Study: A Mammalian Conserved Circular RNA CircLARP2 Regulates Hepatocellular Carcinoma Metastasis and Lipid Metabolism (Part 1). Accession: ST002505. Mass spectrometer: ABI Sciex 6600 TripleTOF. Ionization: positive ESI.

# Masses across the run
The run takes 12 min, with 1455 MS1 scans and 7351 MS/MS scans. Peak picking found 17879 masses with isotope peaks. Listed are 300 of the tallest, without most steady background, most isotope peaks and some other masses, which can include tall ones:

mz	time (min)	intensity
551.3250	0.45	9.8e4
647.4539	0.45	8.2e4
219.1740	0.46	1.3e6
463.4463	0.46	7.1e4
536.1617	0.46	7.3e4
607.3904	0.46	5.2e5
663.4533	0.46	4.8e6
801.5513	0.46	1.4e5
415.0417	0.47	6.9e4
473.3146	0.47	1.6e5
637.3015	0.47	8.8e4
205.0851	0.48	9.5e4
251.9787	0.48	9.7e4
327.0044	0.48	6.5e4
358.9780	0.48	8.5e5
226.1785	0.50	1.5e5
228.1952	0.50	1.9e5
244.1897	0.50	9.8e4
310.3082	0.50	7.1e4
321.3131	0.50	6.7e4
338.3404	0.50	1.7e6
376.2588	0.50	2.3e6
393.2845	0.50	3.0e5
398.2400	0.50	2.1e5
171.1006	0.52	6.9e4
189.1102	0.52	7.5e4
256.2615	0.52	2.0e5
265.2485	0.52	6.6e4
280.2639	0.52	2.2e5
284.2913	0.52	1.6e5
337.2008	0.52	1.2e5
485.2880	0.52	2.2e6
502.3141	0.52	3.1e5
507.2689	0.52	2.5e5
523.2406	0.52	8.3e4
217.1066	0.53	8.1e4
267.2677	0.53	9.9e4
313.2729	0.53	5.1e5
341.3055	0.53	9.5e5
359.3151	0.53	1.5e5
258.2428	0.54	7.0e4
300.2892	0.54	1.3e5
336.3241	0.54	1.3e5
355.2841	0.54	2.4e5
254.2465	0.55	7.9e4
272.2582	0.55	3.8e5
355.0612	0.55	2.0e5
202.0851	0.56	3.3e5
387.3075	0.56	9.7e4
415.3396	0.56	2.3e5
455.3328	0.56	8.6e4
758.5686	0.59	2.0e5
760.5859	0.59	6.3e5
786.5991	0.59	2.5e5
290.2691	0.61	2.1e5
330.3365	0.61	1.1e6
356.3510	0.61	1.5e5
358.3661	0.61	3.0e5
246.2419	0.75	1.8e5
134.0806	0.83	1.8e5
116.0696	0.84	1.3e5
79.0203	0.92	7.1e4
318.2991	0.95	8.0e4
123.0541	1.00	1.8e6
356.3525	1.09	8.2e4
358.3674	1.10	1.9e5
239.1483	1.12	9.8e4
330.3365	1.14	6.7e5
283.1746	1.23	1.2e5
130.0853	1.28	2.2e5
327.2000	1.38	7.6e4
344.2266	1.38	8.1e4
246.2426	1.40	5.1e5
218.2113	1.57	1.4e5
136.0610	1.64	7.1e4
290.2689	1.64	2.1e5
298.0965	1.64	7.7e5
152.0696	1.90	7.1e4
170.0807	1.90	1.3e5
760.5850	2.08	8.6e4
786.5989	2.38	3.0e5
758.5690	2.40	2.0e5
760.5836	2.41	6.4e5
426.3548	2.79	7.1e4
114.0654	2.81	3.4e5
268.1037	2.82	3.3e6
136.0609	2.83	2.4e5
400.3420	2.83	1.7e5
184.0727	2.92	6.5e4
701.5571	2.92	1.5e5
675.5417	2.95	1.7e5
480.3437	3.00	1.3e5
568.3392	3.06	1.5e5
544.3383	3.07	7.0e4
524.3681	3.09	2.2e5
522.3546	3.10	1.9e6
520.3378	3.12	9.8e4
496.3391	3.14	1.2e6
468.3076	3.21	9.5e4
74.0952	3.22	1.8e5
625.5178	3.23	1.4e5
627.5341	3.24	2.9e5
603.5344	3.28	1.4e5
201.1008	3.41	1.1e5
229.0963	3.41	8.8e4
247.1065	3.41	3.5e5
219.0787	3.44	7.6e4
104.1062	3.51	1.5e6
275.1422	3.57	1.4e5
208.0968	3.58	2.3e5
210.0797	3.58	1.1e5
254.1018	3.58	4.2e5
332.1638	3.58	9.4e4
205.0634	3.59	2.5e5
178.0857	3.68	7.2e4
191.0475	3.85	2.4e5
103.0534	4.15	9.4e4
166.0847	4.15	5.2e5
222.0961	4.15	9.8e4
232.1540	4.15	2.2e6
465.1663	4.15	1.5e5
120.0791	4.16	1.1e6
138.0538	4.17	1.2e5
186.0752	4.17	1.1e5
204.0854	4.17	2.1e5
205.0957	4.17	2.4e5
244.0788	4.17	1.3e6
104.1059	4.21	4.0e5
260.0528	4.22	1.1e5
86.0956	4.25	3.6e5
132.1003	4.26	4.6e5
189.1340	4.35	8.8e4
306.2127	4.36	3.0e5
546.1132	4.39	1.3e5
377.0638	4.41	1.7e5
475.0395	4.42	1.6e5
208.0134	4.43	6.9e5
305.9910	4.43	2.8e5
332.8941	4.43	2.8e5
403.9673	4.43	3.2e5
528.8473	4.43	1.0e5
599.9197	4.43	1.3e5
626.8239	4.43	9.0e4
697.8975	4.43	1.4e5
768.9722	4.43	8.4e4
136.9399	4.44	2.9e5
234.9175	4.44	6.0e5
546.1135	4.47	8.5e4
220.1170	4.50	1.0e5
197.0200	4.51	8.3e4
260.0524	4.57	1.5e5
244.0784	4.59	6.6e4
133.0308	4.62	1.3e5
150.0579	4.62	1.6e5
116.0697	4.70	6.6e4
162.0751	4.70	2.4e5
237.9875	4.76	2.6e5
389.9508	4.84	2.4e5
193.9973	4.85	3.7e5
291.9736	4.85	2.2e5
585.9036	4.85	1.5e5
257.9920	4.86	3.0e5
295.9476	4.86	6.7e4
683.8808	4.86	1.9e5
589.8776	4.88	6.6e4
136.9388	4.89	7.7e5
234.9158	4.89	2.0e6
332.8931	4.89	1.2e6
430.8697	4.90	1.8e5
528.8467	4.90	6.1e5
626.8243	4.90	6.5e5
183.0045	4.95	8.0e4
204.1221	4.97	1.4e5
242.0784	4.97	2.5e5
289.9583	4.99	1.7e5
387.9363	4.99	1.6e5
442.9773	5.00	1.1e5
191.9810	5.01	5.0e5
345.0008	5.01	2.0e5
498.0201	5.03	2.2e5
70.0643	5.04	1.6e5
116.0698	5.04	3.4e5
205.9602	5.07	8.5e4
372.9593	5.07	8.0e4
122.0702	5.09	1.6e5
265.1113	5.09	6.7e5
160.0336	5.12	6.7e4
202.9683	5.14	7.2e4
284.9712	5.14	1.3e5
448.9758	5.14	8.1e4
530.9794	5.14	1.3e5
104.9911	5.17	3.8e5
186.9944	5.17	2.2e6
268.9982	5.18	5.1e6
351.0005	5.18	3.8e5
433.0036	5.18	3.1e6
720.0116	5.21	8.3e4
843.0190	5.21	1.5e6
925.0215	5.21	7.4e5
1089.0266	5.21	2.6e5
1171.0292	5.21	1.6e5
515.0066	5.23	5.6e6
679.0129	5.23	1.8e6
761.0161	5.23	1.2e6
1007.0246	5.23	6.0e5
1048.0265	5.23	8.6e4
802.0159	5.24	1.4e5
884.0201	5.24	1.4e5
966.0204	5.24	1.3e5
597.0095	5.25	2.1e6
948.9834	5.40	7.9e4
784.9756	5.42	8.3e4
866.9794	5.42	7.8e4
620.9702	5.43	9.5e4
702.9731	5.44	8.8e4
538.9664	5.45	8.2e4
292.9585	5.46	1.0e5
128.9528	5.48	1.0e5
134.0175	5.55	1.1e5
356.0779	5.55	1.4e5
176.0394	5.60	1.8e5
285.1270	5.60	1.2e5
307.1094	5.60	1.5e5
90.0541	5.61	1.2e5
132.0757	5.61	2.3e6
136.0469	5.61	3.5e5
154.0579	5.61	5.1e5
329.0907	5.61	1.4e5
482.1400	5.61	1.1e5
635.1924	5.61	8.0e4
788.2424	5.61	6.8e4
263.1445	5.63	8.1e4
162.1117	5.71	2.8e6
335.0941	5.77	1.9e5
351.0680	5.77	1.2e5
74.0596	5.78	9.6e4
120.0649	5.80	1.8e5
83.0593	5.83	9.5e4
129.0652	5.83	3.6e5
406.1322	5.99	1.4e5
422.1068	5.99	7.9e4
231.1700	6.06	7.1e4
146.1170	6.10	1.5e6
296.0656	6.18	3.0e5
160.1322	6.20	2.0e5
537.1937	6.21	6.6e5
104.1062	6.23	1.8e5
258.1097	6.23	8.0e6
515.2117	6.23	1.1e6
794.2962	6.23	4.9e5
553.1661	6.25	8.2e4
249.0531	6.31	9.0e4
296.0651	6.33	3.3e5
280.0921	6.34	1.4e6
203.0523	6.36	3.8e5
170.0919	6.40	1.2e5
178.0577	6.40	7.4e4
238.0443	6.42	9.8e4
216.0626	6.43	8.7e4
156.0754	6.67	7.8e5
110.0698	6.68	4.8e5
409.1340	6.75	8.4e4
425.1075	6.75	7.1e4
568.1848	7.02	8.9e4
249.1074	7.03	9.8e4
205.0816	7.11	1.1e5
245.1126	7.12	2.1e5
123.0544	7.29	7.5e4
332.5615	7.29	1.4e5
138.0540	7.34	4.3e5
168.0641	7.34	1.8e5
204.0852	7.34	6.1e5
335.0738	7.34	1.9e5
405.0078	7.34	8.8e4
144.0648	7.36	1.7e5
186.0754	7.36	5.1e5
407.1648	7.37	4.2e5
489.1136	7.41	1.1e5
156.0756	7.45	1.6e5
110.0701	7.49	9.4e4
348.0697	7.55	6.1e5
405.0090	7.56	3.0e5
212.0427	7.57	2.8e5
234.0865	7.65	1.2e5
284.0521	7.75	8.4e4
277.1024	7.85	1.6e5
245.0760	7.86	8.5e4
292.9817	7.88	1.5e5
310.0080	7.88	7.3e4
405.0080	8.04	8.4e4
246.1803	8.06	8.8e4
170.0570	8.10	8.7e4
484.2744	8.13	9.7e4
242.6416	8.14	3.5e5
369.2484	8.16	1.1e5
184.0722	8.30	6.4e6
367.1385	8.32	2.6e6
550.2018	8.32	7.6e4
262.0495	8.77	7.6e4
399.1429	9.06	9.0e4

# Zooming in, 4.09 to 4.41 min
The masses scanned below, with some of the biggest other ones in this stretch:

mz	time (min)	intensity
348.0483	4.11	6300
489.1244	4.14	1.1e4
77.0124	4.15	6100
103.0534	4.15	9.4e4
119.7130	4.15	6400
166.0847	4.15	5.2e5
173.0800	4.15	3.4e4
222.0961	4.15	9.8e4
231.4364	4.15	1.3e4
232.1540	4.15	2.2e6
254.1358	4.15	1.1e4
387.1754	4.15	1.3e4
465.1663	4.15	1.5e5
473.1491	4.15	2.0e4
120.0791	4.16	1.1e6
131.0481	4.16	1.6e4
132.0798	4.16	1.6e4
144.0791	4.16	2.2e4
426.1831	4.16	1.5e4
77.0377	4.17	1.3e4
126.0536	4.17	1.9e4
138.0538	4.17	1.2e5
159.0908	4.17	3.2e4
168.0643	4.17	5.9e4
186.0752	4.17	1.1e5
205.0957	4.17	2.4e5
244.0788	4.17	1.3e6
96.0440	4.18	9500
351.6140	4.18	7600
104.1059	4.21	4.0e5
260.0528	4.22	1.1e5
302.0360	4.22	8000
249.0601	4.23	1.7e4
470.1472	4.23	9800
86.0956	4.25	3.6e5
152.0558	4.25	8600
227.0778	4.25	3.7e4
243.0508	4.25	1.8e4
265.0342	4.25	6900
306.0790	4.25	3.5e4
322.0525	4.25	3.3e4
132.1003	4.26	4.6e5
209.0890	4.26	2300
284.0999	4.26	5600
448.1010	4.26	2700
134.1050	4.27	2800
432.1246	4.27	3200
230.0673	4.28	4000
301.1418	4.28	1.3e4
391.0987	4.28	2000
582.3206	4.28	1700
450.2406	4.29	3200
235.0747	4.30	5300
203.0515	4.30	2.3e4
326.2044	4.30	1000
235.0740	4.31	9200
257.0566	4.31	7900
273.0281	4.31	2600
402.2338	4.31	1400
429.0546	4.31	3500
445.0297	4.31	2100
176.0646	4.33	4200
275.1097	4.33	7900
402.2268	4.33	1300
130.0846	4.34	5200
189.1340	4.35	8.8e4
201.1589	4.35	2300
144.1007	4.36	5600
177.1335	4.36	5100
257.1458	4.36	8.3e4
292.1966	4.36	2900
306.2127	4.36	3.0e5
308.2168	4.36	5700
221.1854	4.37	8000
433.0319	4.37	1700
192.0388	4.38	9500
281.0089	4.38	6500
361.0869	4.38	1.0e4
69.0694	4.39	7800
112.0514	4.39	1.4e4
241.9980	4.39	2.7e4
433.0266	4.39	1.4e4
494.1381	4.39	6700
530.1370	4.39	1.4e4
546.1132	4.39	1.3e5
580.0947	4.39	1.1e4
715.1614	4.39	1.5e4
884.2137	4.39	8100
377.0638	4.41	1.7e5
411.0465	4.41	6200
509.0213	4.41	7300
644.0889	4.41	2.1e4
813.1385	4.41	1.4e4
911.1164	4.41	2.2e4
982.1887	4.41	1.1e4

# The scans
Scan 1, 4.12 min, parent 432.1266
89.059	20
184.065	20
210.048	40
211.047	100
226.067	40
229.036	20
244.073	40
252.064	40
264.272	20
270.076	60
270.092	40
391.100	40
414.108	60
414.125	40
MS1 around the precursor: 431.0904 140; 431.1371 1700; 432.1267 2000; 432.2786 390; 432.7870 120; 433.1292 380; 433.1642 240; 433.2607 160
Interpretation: Precursor loses C6H10O5 to 270.076, C6H12O6 to 252.064. Small ions: 89.059 C4H9O2+. Possible markers: 89.059 (polyethylene glycol unit). No formula scored well. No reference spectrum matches.

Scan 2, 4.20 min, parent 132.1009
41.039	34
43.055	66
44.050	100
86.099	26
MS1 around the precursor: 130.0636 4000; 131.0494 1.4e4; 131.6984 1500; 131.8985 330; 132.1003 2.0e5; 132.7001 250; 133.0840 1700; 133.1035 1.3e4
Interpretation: Fragments: 44.050 C2H6N+, 43.055 C3H7+, 41.039 C3H5+. Tentatively Leucine, CC(C)CC(N)C(=O)O or a related isomer (C6H13NO2, [M+H]+). Class: Carboxylic acids and derivatives.

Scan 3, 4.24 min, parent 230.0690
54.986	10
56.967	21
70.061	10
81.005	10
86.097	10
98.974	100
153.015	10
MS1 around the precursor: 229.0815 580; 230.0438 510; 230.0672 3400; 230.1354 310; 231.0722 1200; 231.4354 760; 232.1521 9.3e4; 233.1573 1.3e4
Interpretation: Small ions: 86.097 C5H12N+. No formula scored well. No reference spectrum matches.

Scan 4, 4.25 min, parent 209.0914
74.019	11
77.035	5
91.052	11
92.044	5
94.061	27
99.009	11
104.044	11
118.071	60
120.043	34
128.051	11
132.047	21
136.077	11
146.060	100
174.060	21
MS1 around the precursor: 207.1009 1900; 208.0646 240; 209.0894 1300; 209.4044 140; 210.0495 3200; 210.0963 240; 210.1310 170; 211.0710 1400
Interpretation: Fragments: 146.060 C9H8NO+, 120.043 C7H6NO+. Tentatively Kynurenine, Nc1ccccc1C(=O)CC(N)C(=O)O or a related isomer (C10H12N2O3, [M+H]+).

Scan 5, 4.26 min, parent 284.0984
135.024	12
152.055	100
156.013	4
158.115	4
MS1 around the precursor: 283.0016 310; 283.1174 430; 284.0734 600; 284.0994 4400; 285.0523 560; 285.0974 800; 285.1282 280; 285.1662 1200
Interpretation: Precursor loses C5H8O4 to 152.055. Tentatively Guanosine, Nc1nc2c(ncn2C2OC(CO)C(O)C2O)c(=O)[nH]1 or a related isomer (C10H13N5O5, [M+H]+).

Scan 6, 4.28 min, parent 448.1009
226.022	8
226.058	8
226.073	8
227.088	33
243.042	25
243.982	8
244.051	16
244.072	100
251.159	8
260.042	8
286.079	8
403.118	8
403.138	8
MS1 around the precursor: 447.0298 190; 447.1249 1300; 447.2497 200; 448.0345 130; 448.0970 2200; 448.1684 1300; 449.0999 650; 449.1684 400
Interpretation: Candidate ion formulas, none certain: C16H22N3O10S+, score 0.09. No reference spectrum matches.

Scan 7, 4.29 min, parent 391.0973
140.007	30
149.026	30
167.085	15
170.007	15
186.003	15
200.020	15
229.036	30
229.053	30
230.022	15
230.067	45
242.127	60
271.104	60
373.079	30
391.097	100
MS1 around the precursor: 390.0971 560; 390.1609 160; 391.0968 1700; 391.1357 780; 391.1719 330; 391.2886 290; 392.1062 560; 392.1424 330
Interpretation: Candidate ion formulas, none certain: C14H19N2O11+, score 0.23. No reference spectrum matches. The spectrum may be mixed.

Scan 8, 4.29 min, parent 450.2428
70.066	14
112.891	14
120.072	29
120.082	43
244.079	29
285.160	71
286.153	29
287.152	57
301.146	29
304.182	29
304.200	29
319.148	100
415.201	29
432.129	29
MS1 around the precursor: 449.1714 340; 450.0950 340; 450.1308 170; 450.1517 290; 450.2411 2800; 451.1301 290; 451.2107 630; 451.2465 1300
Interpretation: Precursor loses C6H10O4 to 304.182. Small ions: 70.066 C4H8N+. No formula scored well. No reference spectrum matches.

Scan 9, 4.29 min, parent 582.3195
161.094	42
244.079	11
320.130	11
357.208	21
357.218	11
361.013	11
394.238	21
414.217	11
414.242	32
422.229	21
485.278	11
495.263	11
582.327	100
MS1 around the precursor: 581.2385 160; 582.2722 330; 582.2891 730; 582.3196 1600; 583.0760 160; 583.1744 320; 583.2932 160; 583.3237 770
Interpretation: Candidate ion formulas, none certain: C30H49NO8P+, score 0.12. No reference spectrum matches.

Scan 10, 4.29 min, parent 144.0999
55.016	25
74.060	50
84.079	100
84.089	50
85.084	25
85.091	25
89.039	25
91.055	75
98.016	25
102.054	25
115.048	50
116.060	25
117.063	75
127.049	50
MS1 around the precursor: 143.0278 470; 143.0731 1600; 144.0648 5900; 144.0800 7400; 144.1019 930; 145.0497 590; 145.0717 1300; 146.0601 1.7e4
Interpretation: Precursor loses C2H4O2 to 84.079. Small ions: 102.054 C4H8NO2+, 74.060 C3H8NO+. No formula scored well. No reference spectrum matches. The spectrum may be mixed.

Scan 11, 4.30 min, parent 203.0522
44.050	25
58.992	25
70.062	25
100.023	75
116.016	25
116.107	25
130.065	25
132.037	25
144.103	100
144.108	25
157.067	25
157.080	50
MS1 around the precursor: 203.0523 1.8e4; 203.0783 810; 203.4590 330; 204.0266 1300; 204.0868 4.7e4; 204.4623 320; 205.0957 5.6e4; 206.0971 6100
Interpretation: Small ions: 130.065 C9H8N+. Possible markers: 130.065 (indole methylene). No formula scored well. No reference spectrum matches.

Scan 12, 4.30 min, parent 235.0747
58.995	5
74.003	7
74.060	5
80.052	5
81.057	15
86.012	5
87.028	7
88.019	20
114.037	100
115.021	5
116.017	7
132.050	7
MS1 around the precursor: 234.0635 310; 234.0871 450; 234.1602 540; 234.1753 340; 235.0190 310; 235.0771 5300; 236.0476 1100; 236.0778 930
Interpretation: Peaks explained: 116.017 C4H6NOS+, 114.037 C5H8NS+, 74.060 C3H8NO+, 58.995 C2H3S+. Likely formula C8H14N2O4S ([M+H]+, ion C8H15N2O4S+). Class: Carboxylic acids and derivatives.

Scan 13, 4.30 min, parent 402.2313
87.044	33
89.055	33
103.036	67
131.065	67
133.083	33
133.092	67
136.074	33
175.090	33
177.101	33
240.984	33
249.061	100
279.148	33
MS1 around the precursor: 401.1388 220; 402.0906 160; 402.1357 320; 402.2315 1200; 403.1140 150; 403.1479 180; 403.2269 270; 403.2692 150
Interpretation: Ion formula probably C16H36NO10+. The call may need more than this one scan. Some main peaks are unassigned, so the spectrum may be mixed.

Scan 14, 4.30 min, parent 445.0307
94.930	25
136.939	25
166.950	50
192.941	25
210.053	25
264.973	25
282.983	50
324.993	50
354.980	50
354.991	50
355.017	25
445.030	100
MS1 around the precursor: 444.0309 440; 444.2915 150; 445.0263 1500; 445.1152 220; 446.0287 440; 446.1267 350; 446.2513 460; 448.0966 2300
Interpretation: Reads as inorganic or metal-containing ion.

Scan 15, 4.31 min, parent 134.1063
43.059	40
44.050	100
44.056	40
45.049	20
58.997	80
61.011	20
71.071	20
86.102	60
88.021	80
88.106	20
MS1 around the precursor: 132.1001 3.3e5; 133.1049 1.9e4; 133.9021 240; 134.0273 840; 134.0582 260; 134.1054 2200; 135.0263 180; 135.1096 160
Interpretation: Precursor loses CH4S to 86.102. No formula scored well. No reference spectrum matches. The spectrum may be mixed.

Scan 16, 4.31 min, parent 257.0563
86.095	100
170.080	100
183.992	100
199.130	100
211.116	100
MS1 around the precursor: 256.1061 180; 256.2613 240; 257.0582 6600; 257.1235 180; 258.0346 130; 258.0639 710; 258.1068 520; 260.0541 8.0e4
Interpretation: Ion formula C8H14N2NaO4S+; adduct and structure open. This ion alone may not settle the call.

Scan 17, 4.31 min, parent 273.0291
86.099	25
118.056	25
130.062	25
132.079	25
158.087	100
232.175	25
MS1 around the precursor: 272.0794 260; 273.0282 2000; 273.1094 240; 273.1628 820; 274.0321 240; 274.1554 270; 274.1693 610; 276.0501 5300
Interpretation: Likely formula C8H14N2O4S ([M+K]+, ion C8H14KN2O4S+). This ion alone may not settle the call.

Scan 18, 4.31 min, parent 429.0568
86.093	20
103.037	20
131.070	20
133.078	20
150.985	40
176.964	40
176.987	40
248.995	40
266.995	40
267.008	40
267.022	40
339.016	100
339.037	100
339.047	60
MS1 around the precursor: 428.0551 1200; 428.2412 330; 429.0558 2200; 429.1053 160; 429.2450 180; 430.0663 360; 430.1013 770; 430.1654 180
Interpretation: Precursor loses C6H12O6 to 248.995. Small ions: 103.037 C4H7O3+. No formula scored well. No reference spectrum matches.

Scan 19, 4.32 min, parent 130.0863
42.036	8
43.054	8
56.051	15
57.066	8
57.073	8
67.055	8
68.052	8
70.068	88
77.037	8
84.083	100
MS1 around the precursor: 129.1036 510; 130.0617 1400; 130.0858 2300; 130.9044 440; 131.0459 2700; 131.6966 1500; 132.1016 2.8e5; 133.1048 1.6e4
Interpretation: Ion formula C6H12NO2+; adduct and structure open. A better scan would help confirm this.

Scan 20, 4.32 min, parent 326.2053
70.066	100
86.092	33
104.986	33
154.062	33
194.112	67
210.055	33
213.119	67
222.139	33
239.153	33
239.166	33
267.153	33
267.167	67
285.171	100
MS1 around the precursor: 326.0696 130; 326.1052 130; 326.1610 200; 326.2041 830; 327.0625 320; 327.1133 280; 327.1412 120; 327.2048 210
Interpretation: Ion formula probably C16H28N3O4+. The call may need more than this one scan. Some main peaks are unassigned, so the spectrum may be mixed.

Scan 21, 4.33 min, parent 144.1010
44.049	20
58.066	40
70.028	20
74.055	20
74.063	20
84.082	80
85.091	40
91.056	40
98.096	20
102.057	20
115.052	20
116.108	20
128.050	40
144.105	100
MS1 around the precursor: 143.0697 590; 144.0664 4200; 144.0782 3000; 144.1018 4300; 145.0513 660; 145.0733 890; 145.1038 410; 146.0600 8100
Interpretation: Small ions: 98.096 C6H12N+, 84.082 C5H10N+, 70.028 C3H4NO+, 44.049 C2H6N+. Possible markers: 84.082 (lysine or pipecolate immonium). No formula scored well. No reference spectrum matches. The spectrum may be mixed.

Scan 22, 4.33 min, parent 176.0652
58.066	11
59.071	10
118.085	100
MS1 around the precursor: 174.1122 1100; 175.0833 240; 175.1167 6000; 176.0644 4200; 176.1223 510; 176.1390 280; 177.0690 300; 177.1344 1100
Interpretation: No formula scored well. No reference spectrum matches.

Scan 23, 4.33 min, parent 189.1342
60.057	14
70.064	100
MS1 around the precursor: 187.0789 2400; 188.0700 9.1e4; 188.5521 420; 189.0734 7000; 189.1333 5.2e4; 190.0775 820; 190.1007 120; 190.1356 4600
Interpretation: Likely formula C7H16N4O2 ([M+H]+, ion C7H17N4O2+). Class: Carboxylic acids and derivatives.
Ranked candidates for C7H16N4O2 [M+H]+: Arginine methyl ester, COC(=O)C(N)CCCN=C(N)N 0.14 | not listed 0.86

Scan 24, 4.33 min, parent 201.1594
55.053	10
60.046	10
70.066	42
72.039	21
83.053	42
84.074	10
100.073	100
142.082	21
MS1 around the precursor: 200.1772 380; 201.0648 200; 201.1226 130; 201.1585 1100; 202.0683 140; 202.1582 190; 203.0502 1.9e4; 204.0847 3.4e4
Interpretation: Ion formula probably C10H21N2O2+. The call may need more than this one scan. Some main peaks are unassigned, so the spectrum may be mixed.

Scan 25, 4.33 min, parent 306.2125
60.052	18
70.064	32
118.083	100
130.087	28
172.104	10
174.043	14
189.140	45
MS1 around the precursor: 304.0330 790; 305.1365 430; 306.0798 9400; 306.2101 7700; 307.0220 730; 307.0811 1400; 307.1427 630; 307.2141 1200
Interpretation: Small ions: 130.087 C6H12NO2+, 70.064 C4H8N+. Possible markers: 70.064 (proline immonium). No formula scored well. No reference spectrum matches. The spectrum may be mixed.

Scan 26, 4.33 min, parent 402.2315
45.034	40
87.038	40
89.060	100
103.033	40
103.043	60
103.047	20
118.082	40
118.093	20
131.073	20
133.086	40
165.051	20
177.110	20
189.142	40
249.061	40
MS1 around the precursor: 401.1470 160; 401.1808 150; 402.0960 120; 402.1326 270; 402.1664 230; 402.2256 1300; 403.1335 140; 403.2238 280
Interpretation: Small ions: 89.060 C4H9O2+, 45.034 C2H5O+. Possible markers: 89.060 (polyethylene glycol unit). No formula scored well. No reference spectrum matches.

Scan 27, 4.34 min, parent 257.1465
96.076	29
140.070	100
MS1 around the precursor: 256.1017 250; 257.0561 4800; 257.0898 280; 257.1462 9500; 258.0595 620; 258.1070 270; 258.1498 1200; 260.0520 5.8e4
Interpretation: Ion formula probably C10H22N2NaO4+. Class: Carboxylic acids and derivatives.

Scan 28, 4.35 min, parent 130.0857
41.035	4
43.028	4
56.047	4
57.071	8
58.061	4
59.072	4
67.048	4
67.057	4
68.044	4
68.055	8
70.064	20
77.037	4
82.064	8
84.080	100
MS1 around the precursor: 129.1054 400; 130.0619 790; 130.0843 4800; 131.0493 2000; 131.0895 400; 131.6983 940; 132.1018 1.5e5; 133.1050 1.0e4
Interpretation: Precursor loses CH2O2 to 84.080, C2H4O2 to 70.064. Peaks explained: 84.080 C5H10N+, 70.064 C4H8N+, 57.071 C4H9+. Likely formula C6H11NO2 ([M+H]+, ion C6H12NO2+). Class: Carboxylic acids and derivatives.
Ranked candidates: Pipecolic acid, O=C(O)C1CCCCN1 as [M+H]+ 0.13 | 2-amino-6-hydroxyhexanoic acid, NC(CCCCO)C(=O)O as [M+H-H2O]+ 0.03 | not listed 0.84

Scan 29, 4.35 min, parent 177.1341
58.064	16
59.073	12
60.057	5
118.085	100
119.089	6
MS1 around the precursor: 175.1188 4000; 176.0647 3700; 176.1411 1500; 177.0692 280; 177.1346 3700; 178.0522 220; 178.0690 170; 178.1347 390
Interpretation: Peaks explained: 118.085 C5H12NO2+, 58.064 C3H8N+. Ion formula probably C6H17N4O2+.

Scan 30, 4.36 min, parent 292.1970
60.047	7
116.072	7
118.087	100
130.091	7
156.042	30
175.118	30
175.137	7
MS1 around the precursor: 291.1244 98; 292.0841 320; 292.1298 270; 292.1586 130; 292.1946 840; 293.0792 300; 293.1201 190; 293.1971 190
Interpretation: Small ions: 118.087 C5H12NO2+. No formula scored well. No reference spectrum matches. The spectrum may be mixed.

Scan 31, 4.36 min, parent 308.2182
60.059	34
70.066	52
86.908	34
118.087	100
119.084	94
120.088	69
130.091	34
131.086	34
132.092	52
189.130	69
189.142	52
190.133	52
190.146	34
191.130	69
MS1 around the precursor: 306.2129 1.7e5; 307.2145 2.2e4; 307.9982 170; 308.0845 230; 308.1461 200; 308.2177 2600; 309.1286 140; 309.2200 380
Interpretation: Small ions: 118.087 C5H12NO2+, 70.066 C4H8N+. Possible markers: 70.066 (proline immonium). No formula scored well. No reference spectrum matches.

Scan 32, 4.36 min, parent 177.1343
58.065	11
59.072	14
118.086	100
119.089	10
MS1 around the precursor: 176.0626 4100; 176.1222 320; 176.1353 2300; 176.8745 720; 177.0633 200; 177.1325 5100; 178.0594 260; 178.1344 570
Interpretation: Assigned product ions: 118.086 C5H12NO2+, 58.065 C3H8N+. Ion formula probably C6H17N4O2+.

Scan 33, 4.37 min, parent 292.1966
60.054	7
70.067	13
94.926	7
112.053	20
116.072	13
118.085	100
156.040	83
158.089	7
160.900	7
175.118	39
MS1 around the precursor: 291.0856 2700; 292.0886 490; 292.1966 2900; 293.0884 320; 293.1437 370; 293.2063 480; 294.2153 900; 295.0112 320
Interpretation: Small ions: 118.085 C5H12NO2+, 116.072 C5H10NO2+. No formula scored well. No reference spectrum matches.

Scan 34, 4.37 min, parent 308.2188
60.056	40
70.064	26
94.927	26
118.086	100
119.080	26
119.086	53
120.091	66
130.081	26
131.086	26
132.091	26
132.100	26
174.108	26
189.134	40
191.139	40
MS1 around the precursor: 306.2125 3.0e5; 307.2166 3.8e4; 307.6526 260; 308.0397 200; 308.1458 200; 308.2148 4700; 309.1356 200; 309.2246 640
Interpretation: Small ions: 131.086 C10H11+, 118.086 C5H12NO2+, 70.064 C4H8N+. Possible markers: 70.064 (proline immonium). No formula scored well. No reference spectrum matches.

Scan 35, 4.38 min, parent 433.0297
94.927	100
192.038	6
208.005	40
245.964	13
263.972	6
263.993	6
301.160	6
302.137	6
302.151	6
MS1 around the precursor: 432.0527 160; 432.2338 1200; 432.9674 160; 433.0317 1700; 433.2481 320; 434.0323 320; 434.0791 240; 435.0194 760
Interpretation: Reads as inorganic or metal-containing ion.

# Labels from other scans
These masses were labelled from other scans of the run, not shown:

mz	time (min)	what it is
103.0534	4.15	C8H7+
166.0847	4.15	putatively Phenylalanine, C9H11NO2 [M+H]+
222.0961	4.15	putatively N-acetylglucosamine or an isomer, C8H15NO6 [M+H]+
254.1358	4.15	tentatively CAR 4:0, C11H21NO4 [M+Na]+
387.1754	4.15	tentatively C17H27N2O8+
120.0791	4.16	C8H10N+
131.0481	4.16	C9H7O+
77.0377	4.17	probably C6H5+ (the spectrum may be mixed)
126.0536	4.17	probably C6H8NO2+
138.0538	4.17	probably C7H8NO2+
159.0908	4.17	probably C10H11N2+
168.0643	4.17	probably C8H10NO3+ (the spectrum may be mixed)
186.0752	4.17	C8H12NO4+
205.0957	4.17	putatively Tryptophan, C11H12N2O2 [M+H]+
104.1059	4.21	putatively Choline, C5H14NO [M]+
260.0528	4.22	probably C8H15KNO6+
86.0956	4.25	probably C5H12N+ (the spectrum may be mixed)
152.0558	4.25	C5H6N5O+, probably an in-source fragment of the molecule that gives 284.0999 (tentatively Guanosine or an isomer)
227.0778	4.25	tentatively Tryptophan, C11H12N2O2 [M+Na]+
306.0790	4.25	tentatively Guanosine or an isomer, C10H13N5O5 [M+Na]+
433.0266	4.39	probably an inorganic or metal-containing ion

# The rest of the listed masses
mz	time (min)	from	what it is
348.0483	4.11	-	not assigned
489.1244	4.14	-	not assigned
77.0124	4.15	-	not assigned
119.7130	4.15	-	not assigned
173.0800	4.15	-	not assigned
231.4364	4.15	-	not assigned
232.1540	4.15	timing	probably [M+H]+ of the molecule that gives 254.1358 (tentatively CAR 4:0)
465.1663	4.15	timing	probably [2M+Na]+ of the molecule that gives 222.0961 (putatively N-acetylglucosamine or an isomer)
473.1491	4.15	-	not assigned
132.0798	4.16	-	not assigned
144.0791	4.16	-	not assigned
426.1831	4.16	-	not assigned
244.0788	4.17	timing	probably [M+Na]+ of the molecule that gives 222.0961 (putatively N-acetylglucosamine or an isomer)
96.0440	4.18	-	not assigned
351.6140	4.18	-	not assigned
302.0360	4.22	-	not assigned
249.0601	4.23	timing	probably [M+2Na-H]+ of the molecule that gives 227.0778 (tentatively Tryptophan)
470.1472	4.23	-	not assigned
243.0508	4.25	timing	probably [M+K]+ of the molecule that gives 227.0778 (tentatively Tryptophan)
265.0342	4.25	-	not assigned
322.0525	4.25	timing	probably [M+K]+ of the molecule that gives 306.0790 (tentatively Guanosine or an isomer)
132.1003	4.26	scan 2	tentatively Leucine or an isomer, C6H13NO2 [M+H]+
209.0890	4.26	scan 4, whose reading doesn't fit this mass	not assigned
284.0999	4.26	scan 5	tentatively Guanosine or an isomer, C10H13N5O5 [M+H]+
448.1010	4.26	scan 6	not assigned
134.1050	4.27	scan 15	not assigned
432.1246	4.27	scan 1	not assigned
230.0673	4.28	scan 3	not assigned
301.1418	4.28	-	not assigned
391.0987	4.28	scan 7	not assigned
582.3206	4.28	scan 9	not assigned
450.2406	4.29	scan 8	not assigned
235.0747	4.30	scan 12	probably C8H14N2O4S [M+H]+
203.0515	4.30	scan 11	not assigned
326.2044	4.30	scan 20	tentatively C16H28N3O4+ (the spectrum may be mixed)
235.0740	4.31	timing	probably [M+H]+ of the molecule that gives 273.0281 (C8H14N2O4S)
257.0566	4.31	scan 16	probably C8H14N2NaO4S+
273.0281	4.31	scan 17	probably C8H14N2O4S [M+K]+
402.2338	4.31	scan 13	tentatively C16H36NO10+ (the spectrum may be mixed)
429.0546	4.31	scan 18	not assigned
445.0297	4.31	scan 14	probably an inorganic or metal-containing ion
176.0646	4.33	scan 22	not assigned
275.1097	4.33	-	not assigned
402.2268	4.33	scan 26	not assigned
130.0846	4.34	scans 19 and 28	probably C6H11NO2 [M+H]+
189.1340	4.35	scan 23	probably C7H16N4O2 [M+H]+
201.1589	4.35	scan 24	tentatively C10H21N2O2+ (the spectrum may be mixed)
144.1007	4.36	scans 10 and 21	not assigned
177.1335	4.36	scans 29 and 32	tentatively C6H17N4O2+
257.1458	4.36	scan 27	tentatively C10H22N2NaO4+
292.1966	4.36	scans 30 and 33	not assigned
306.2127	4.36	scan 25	not assigned
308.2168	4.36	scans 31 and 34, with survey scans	probably an isotope peak of 306.2127
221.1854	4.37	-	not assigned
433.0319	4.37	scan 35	probably an inorganic or metal-containing ion
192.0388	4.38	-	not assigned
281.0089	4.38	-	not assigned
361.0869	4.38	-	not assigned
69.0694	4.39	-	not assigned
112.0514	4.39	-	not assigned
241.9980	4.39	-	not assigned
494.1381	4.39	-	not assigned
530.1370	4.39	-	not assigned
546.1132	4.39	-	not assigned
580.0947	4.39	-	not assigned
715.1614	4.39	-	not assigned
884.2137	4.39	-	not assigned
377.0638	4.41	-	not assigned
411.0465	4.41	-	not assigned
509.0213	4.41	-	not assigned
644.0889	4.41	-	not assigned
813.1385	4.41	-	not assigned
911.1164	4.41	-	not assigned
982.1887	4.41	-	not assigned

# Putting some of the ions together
- At 4.15 min, 3 masses probably come from one molecule, putatively N-acetylglucosamine or an isomer (C8H15NO6): 222.0961 [M+H]+, 244.0788 [M+Na]+ and 465.1663 [2M+Na]+.
- At 4.15 min, 2 masses probably come from one molecule, tentatively CAR 4:0 (C11H21NO4): 254.1358 [M+Na]+ and 232.1540 [M+H]+.
- At 4.25 min, 3 masses probably come from one molecule, tentatively Tryptophan (C11H12N2O2): 227.0778 [M+Na]+, 243.0508 [M+K]+ and 249.0601 [M+2Na-H]+.
- At 4.25 min, 2 masses probably come from one molecule, tentatively Guanosine or an isomer (C10H13N5O5): 306.0790 [M+Na]+ and 322.0525 [M+K]+.
- At 4.26 min, 2 masses probably come from one molecule, tentatively Guanosine or an isomer (C10H13N5O5): 284.0999 [M+H]+ and 152.0558 fragment.
- At 4.31 min, 2 masses probably come from one molecule, C8H14N2O4S: 273.0281 [M+K]+ and 235.0740 [M+H]+.